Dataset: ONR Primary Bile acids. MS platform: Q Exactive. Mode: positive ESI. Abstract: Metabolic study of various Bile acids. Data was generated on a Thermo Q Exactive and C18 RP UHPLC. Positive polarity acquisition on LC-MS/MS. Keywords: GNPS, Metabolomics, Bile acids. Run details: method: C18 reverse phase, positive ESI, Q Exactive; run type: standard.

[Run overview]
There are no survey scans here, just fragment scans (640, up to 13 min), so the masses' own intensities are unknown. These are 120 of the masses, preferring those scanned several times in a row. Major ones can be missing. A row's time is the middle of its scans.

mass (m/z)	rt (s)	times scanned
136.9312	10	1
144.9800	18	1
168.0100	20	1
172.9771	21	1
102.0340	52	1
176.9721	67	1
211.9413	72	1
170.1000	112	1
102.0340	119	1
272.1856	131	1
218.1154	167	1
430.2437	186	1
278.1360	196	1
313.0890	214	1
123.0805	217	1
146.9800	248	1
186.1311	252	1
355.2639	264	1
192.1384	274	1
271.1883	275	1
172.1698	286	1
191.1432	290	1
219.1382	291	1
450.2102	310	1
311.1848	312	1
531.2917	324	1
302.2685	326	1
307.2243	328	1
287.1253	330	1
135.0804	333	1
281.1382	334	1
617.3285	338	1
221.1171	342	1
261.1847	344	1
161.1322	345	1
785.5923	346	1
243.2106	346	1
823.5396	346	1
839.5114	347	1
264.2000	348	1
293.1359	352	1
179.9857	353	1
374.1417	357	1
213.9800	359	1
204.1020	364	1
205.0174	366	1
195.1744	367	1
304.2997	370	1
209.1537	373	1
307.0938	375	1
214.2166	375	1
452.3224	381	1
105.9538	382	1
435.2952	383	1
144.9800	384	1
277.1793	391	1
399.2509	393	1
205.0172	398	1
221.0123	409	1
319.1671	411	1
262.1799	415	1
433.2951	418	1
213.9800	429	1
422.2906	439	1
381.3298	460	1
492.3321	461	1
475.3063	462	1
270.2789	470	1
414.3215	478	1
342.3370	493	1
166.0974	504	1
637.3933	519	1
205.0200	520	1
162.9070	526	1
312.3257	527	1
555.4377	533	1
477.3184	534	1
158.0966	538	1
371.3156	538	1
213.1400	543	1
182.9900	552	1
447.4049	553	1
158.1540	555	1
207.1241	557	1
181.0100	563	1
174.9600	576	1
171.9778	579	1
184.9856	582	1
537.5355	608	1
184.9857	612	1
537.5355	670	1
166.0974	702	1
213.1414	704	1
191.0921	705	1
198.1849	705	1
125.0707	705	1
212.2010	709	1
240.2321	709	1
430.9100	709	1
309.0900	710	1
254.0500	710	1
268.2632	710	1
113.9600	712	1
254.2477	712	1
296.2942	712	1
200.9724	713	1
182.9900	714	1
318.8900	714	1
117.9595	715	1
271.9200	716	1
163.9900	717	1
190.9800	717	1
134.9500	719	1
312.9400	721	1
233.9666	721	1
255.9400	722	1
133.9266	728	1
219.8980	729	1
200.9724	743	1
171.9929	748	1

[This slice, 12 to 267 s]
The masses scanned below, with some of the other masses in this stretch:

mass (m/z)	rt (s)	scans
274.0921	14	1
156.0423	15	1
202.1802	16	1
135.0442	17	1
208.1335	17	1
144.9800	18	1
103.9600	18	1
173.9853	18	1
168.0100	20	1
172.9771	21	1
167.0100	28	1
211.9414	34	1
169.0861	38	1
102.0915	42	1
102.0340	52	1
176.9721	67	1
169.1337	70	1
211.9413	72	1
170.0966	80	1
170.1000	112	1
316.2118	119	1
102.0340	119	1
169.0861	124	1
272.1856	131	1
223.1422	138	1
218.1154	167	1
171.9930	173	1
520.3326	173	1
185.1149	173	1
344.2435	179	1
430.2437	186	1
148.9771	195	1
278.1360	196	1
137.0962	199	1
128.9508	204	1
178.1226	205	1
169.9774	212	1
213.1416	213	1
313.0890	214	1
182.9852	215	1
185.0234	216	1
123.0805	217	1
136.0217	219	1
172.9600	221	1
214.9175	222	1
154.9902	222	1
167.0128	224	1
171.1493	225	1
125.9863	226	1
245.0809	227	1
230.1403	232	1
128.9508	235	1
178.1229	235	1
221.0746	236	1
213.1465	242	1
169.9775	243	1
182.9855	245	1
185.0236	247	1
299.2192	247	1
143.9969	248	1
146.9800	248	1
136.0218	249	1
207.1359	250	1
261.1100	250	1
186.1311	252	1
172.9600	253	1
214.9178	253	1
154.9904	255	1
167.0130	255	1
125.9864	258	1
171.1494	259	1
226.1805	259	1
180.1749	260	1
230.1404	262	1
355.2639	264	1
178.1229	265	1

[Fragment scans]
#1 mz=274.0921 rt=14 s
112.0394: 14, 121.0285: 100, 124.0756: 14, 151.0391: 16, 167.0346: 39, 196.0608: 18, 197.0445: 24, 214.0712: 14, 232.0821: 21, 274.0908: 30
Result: [M+H-2H2O]+ of N-acetylneuraminate (C11H19NO9); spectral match. CC(O)=NC1C(O)CC(O)(C(=O)O)OC1C(O)C(O)CO Regioisomers cannot be ruled out by MS2.
Fragment ions: 112.0394 = C5H6NO2+ (loss of C6H10O5); 121.0285 = C7H5O2+ (loss of C4H11NO5); 124.0756 = C7H10NO+ (loss of C4H6O6); 151.0391 = C8H7O3+ (loss of C3H9NO4); 167.0346 = C8H7O4+ (loss of C3H9NO3); 196.0608 = C9H10NO4+ (loss of C2H6O3); 197.0445 = C9H9O5+ (loss of C2H7NO2); 214.0712 = C9H12NO5+ (loss of C2H4O2); 232.0821 = C9H14NO6+ (loss of C2H2O); 274.0908 = C11H16NO7+ (precursor)

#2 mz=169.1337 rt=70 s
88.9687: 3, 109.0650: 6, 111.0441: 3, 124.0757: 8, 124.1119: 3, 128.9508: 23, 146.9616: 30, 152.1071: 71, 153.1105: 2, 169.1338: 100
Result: The ion is C9H17N2O+. (p = 0.98).
Fragment ions: 109.0650 = C7H9O+ (loss of C2H8N2); 124.0757 = C7H10NO+ (loss of C2H7N); 124.1119 = C8H14N+ (loss of CH3NO); 152.1071 = C9H14NO+ (loss of NH3); 169.1338 = C9H17N2O+ (precursor)

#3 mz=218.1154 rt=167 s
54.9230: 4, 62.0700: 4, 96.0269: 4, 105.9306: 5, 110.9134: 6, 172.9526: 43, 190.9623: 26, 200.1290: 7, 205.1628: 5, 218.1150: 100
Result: The ion is C11H17NNaO2+. Another ion of the same compound would help confirm this.

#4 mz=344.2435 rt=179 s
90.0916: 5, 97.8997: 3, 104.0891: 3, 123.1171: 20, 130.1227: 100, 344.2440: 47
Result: Ion formula probably C18H34NO5+. (p = 0.81).
Fragment ions: 90.0916 = C4H12NO+; 123.1171 = C9H15+; 130.1227 = C7H16NO+; 344.2440 = C18H34NO5+ (precursor)

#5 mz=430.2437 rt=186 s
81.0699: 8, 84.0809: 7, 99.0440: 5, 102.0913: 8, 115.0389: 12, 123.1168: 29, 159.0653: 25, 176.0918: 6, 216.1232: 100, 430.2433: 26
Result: The ion is C21H36NO8+. (p = 0.99).
Fragment ions: 81.0699 = C6H9+; 84.0809 = C5H10N+; 99.0440 = C5H7O2+; 102.0913 = C5H12NO+; 115.0389 = C5H7O3+; 123.1168 = C9H15+; 159.0653 = C7H11O4+; 176.0918 = C7H14NO4+; 216.1232 = C10H18NO4+; 430.2433 = C21H36NO8+ (precursor)

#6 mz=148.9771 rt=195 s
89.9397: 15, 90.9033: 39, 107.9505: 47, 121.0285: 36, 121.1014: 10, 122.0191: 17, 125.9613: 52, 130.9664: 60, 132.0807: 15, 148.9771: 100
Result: Precursor loses H2O to 130.9664. No confident formula. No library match.

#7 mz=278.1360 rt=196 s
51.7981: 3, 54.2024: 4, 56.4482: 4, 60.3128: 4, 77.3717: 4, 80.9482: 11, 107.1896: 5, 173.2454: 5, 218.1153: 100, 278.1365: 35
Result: Ion formula probably C13H21NNaO4+. (p = 0.77).
Fragment ions: 218.1153 = C11H17NNaO2+ (loss of C2H4O2); 278.1365 = C13H21NNaO4+ (precursor)

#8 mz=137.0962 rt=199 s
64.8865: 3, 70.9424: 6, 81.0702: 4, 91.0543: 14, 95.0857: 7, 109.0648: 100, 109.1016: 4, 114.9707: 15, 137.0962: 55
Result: Likely formula C9H12O ([M+H]+, ion C9H13O+). (p = 0.95).
Fragment ions: 81.0702 = C6H9+ (loss of C3H4O); 91.0543 = C7H7+ (loss of C2H6O); 95.0857 = C7H11+ (loss of C2H2O); 109.0648 = C7H9O+ (loss of C2H4); 137.0962 = C9H13O+ (precursor)
Chance of each structure for C9H12O [M+H]+: 21% 4-Methylphenetole, CCOc1ccc(C)cc1; 6% 1-Ethoxy-2-methylbenzene, CCOc1ccccc1C; 4% 1-ethoxy-3-methylbenzene, CCOc1cccc(C)c1; 69% not listed

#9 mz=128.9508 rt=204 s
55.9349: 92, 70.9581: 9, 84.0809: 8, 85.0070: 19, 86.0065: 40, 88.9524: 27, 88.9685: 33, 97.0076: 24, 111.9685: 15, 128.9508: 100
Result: Likely inorganic or metal-containing ion. (p = 0.80)

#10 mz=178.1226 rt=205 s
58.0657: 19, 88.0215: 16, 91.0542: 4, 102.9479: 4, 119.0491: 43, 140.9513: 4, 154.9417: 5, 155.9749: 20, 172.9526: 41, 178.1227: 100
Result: The ion is C11H16NO+.

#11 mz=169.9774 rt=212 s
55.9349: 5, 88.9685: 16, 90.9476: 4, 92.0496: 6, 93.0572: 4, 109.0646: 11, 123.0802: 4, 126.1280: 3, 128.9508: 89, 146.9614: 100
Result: Likely inorganic or metal-containing ion. (p = 0.80)

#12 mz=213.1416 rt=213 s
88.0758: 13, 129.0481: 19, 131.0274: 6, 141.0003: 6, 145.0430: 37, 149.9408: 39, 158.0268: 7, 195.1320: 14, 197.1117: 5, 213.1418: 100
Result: Precursor loses H2O to 195.1320. No confident formula. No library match.

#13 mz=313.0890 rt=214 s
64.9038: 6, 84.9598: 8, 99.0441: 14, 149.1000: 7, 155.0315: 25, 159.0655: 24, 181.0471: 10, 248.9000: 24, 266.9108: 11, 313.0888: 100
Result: Likely formula C12H18O8 ([M+Na]+, ion C12H18NaO8+). This scan alone may not settle the call. (p = 0.92).
Fragment ions: 99.0441 = C5H7O2+; 155.0315 = C5H8NaO4+ (loss of C7H10O4); 159.0655 = C7H11O4+ (loss of C5H7NaO4); 181.0471 = C7H10NaO4+ (loss of C5H8O4); 313.0888 = C12H18NaO8+ (precursor)
Chance of each structure for C12H18O8 [M+Na]+: 15% COC(=O)CCC(=O)OCCOC(=O)CCC(=O)OC; 6% 2,3-diacetyloxypropyl 2-acetyloxypropanoate, CC(=O)OCC(COC(=O)C(C)OC(C)=O)OC(C)=O; 5% 2-(2-acetyloxypropanoyloxy)ethyl 2-acetyloxypropanoate, CC(=O)OC(C)C(=O)OCCOC(=O)C(C)OC(C)=O; 74% not listed

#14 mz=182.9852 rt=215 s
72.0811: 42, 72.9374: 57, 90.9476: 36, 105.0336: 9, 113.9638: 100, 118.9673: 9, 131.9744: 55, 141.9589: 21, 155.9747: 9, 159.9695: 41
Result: Likely inorganic or metal-containing ion. (p = 0.80)

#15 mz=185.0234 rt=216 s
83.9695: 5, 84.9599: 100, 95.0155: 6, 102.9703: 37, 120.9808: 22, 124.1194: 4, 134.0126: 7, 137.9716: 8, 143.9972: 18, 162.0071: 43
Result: Reads as calcium adduct ion (CaC5H9N2O3+). (p = 0.93)

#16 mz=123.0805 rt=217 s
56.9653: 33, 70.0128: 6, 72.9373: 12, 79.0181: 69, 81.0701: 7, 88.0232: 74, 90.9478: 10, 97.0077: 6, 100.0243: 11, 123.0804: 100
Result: Likely formula C8H10O ([M+H]+, ion C8H11O+).

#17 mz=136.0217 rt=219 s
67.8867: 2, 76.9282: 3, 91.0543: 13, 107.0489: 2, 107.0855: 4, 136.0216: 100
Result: Ion formula probably C7H6NS+.

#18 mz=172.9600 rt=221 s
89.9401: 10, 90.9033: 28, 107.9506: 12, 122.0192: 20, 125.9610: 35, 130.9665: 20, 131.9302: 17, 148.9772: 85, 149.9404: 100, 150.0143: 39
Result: Likely inorganic or metal-containing ion. (p = 0.80)

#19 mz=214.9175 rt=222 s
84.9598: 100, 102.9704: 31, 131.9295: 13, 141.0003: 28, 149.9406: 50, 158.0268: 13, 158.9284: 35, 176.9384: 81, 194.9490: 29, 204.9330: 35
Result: Likely inorganic or metal-containing ion. (p = 0.80)

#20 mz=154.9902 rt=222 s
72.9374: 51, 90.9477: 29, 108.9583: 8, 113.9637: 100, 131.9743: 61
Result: Likely inorganic or metal-containing ion. (p = 0.80)

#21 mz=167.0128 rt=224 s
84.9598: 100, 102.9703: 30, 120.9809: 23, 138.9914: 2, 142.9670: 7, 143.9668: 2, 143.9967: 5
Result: Likely inorganic or metal-containing ion. (p = 0.80)

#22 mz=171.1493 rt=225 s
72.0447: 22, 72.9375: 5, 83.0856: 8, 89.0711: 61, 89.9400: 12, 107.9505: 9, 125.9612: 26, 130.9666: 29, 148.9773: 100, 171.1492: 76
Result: Ion formula probably C9H19N2O+.

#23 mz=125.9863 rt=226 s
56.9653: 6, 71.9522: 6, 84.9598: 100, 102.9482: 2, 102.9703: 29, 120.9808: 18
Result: Reads as calcium adduct ion (CaC3H4NO2+). (p = 0.65)

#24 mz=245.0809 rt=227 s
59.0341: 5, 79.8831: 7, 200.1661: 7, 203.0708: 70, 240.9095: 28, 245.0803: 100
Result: Likely formula C14H12O4 ([M+H]+, ion C14H13O4+). (p = 0.73).
Fragment ions: 203.0708 = C12H11O3+ (loss of C2H2O); 245.0803 = C14H13O4+ (precursor)
Chance of each structure for C14H12O4 [M+H]+: 6% 8-methoxy-3,4-dihydro-2H-benzo[c]chromene-1,6-dione, COc1ccc2c3c(oc(=O)c2c1)CCCC3=O; 4% (2-oxo-8-prop-2-enylchromen-7-yl) acetate, C=CCc1c(OC(C)=O)ccc2ccc(=O)oc12; 90% not listed

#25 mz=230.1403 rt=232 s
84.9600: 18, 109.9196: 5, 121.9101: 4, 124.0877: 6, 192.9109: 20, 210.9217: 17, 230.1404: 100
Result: Likely inorganic or metal-containing ion. This scan alone may not settle the call. (p = 0.78)

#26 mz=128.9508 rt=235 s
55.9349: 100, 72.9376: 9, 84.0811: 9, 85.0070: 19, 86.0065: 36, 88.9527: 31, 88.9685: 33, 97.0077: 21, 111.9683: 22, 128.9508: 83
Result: Likely inorganic or metal-containing ion. (p = 0.80)

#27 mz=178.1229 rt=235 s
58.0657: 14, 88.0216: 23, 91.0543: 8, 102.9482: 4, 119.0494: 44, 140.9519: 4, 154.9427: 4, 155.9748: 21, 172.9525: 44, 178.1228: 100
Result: The ion is C11H16NO+.

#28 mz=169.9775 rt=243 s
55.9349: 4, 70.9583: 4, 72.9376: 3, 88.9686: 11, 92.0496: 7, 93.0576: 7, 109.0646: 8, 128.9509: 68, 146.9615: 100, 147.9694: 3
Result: Likely inorganic or metal-containing ion. (p = 0.80)

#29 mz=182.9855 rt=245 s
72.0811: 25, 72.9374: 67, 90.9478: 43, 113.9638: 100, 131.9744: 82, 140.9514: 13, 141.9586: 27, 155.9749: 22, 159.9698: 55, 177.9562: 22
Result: Likely inorganic or metal-containing ion. (p = 0.80)

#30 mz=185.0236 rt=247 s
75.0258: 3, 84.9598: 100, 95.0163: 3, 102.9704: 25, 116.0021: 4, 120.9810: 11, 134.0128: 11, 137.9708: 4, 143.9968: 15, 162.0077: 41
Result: Reads as calcium adduct ion (CaC5H9N2O3+). (p = 0.93)

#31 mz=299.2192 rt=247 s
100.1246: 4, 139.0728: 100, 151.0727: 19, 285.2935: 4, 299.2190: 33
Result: Likely formula C13H26N6O2 ([M+H]+, ion C13H27N6O2+). This scan alone may not settle the call. (p = 0.91).
Chance of each structure for C13H26N6O2 [M+H]+: 38% 2-N,4-N-bis(butoxymethyl)-1,3,5-triazine-2,4,6-triamine, CCCCOCNc1nc(N)nc(NCOCCCC)n1; 20% 2-N,2-N-bis(butoxymethyl)-1,3,5-triazine-2,4,6-triamine, CCCCOCN(COCCCC)c1nc(N)nc(N)n1; 42% not listed

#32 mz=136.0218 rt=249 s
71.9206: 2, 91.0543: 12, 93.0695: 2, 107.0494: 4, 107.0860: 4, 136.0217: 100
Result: Ion formula probably C7H6NS+.

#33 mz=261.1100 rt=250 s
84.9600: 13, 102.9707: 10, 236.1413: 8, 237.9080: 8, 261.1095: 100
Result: Likely inorganic or metal-containing ion. This scan alone may not settle the call. (p = 0.78)

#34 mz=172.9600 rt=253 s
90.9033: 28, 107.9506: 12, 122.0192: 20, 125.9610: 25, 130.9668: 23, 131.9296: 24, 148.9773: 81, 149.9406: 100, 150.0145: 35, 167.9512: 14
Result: Likely inorganic or metal-containing ion. (p = 0.80)

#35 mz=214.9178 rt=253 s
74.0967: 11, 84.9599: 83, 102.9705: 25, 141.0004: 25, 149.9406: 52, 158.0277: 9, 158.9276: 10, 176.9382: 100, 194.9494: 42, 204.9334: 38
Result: Likely inorganic or metal-containing ion. (p = 0.80)

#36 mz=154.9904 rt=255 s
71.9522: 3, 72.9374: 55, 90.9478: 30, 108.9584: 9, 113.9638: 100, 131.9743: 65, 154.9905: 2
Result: Likely inorganic or metal-containing ion. (p = 0.80)

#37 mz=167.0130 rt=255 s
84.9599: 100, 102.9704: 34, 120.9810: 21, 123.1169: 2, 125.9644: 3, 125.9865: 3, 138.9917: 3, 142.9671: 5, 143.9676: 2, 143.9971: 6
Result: Likely inorganic or metal-containing ion. (p = 0.80)

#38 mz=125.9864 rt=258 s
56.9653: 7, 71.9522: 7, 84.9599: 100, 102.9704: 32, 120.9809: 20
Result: Reads as calcium adduct ion (CaC3H4NO2+). (p = 0.65)

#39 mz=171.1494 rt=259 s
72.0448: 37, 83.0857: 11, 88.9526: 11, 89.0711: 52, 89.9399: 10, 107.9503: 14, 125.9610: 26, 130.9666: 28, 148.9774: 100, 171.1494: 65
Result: Ion formula probably C9H19N2O+.

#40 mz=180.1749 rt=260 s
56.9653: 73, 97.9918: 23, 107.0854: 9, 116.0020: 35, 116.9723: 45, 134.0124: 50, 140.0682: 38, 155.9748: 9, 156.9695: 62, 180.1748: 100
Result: The ion is C12H22N+. This scan alone may not settle the call. Much of the strong signal is not assigned to this ion.

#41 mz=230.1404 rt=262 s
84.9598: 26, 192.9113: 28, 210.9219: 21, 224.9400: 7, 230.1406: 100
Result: Likely inorganic or metal-containing ion. (p = 0.80)

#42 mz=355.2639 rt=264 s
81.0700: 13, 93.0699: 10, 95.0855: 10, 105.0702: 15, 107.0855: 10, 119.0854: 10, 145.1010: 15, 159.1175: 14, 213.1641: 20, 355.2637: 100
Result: The ion is C24H35O2+. (p = 1.00). Likely class: Steroids and steroid derivatives.
Fragment ions: 81.0700 = C6H9+; 93.0699 = C7H9+; 95.0855 = C7H11+; 105.0702 = C8H9+; 107.0855 = C8H11+; 119.0854 = C9H11+; 145.1010 = C11H13+; 159.1175 = C12H15+ (loss of C12H20O2); 213.1641 = C16H21+ (loss of C8H14O2); 355.2637 = C24H35O2+ (precursor)

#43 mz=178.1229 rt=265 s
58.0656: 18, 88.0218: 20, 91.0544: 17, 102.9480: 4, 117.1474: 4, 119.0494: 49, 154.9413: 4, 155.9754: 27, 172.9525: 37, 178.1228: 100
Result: The ion is C11H16NO+.

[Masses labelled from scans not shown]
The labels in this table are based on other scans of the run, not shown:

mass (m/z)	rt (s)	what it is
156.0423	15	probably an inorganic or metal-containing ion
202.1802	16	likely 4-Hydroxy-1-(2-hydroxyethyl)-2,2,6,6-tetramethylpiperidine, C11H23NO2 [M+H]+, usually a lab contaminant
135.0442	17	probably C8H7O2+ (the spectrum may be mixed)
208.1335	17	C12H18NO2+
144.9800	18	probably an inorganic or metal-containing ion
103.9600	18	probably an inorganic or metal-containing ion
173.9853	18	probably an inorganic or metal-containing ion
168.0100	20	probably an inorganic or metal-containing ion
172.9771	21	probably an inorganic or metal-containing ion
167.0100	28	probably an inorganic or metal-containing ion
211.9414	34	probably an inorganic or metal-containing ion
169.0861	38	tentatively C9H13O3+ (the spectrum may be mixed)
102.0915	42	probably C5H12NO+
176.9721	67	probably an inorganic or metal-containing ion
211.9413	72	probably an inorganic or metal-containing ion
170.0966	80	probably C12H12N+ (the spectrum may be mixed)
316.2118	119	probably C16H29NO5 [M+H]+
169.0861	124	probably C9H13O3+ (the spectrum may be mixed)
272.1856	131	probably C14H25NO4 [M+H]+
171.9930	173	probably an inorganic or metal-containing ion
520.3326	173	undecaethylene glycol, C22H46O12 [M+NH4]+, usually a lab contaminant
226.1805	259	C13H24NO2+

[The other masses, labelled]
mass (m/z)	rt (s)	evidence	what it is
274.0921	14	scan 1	putatively N-acetylneuraminate, C11H19NO9 [M+H-2H2O]+
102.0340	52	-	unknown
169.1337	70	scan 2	C9H17N2O+
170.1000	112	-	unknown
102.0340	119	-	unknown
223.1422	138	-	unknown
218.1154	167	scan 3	probably C11H17NNaO2+
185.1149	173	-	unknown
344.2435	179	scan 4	tentatively C18H34NO5+
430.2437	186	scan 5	C21H36NO8+
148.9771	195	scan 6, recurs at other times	unknown (perhaps background, or a peak's tail)
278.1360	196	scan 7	tentatively C13H21NNaO4+
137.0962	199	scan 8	probably C9H12O [M+H]+
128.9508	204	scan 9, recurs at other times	probably an inorganic or metal-containing ion (perhaps background, or a peak's tail)
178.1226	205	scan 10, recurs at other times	probably C11H16NO+ (perhaps background, or a peak's tail)
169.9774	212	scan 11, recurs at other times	probably an inorganic or metal-containing ion (perhaps background, or a peak's tail)
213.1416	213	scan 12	unknown
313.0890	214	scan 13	probably C12H18O8 [M+Na]+
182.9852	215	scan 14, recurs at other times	probably an inorganic or metal-containing ion (perhaps background, or a peak's tail)
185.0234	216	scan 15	probably a calcium adduct ion
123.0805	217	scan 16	probably C8H10O [M+H]+
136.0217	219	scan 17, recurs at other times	tentatively C7H6NS+ (perhaps background, or a peak's tail)
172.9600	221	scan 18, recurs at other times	probably an inorganic or metal-containing ion (perhaps background, or a peak's tail)
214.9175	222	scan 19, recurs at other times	probably an inorganic or metal-containing ion (perhaps background, or a peak's tail)
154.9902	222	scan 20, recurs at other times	probably an inorganic or metal-containing ion (perhaps background, or a peak's tail)
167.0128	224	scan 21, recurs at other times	probably an inorganic or metal-containing ion (perhaps background, or a peak's tail)
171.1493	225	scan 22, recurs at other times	tentatively C9H19N2O+ (perhaps background, or a peak's tail)
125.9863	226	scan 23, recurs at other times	probably a calcium adduct ion (perhaps background, or a peak's tail)
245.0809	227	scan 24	probably C14H12O4 [M+H]+
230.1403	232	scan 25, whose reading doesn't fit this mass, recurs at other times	unknown (perhaps background, or a peak's tail)
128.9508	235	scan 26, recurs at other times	probably an inorganic or metal-containing ion (perhaps background, or a peak's tail)
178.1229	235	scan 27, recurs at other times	probably C11H16NO+ (perhaps background, or a peak's tail)
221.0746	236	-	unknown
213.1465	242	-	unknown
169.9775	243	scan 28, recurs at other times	probably an inorganic or metal-containing ion (perhaps background, or a peak's tail)
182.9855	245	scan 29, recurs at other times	probably an inorganic or metal-containing ion (perhaps background, or a peak's tail)
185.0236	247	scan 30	probably a calcium adduct ion
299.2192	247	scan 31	probably C13H26N6O2 [M+H]+
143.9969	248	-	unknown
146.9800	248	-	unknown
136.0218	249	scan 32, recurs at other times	tentatively C7H6NS+ (perhaps background, or a peak's tail)
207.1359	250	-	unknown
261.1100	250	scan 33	probably an inorganic or metal-containing ion
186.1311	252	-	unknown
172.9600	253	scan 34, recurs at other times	probably an inorganic or metal-containing ion (perhaps background, or a peak's tail)
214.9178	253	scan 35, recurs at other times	probably an inorganic or metal-containing ion (perhaps background, or a peak's tail)
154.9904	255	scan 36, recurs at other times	probably an inorganic or metal-containing ion (perhaps background, or a peak's tail)
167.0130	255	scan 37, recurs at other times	probably an inorganic or metal-containing ion (perhaps background, or a peak's tail)
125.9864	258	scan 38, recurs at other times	probably a calcium adduct ion (perhaps background, or a peak's tail)
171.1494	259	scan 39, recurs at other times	tentatively C9H19N2O+ (perhaps background, or a peak's tail)
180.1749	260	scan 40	probably C12H22N+ (the spectrum may be mixed)
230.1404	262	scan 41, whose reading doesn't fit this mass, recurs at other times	unknown (perhaps background, or a peak's tail)
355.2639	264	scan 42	C24H35O2+
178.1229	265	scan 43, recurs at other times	probably C11H16NO+ (perhaps background, or a peak's tail)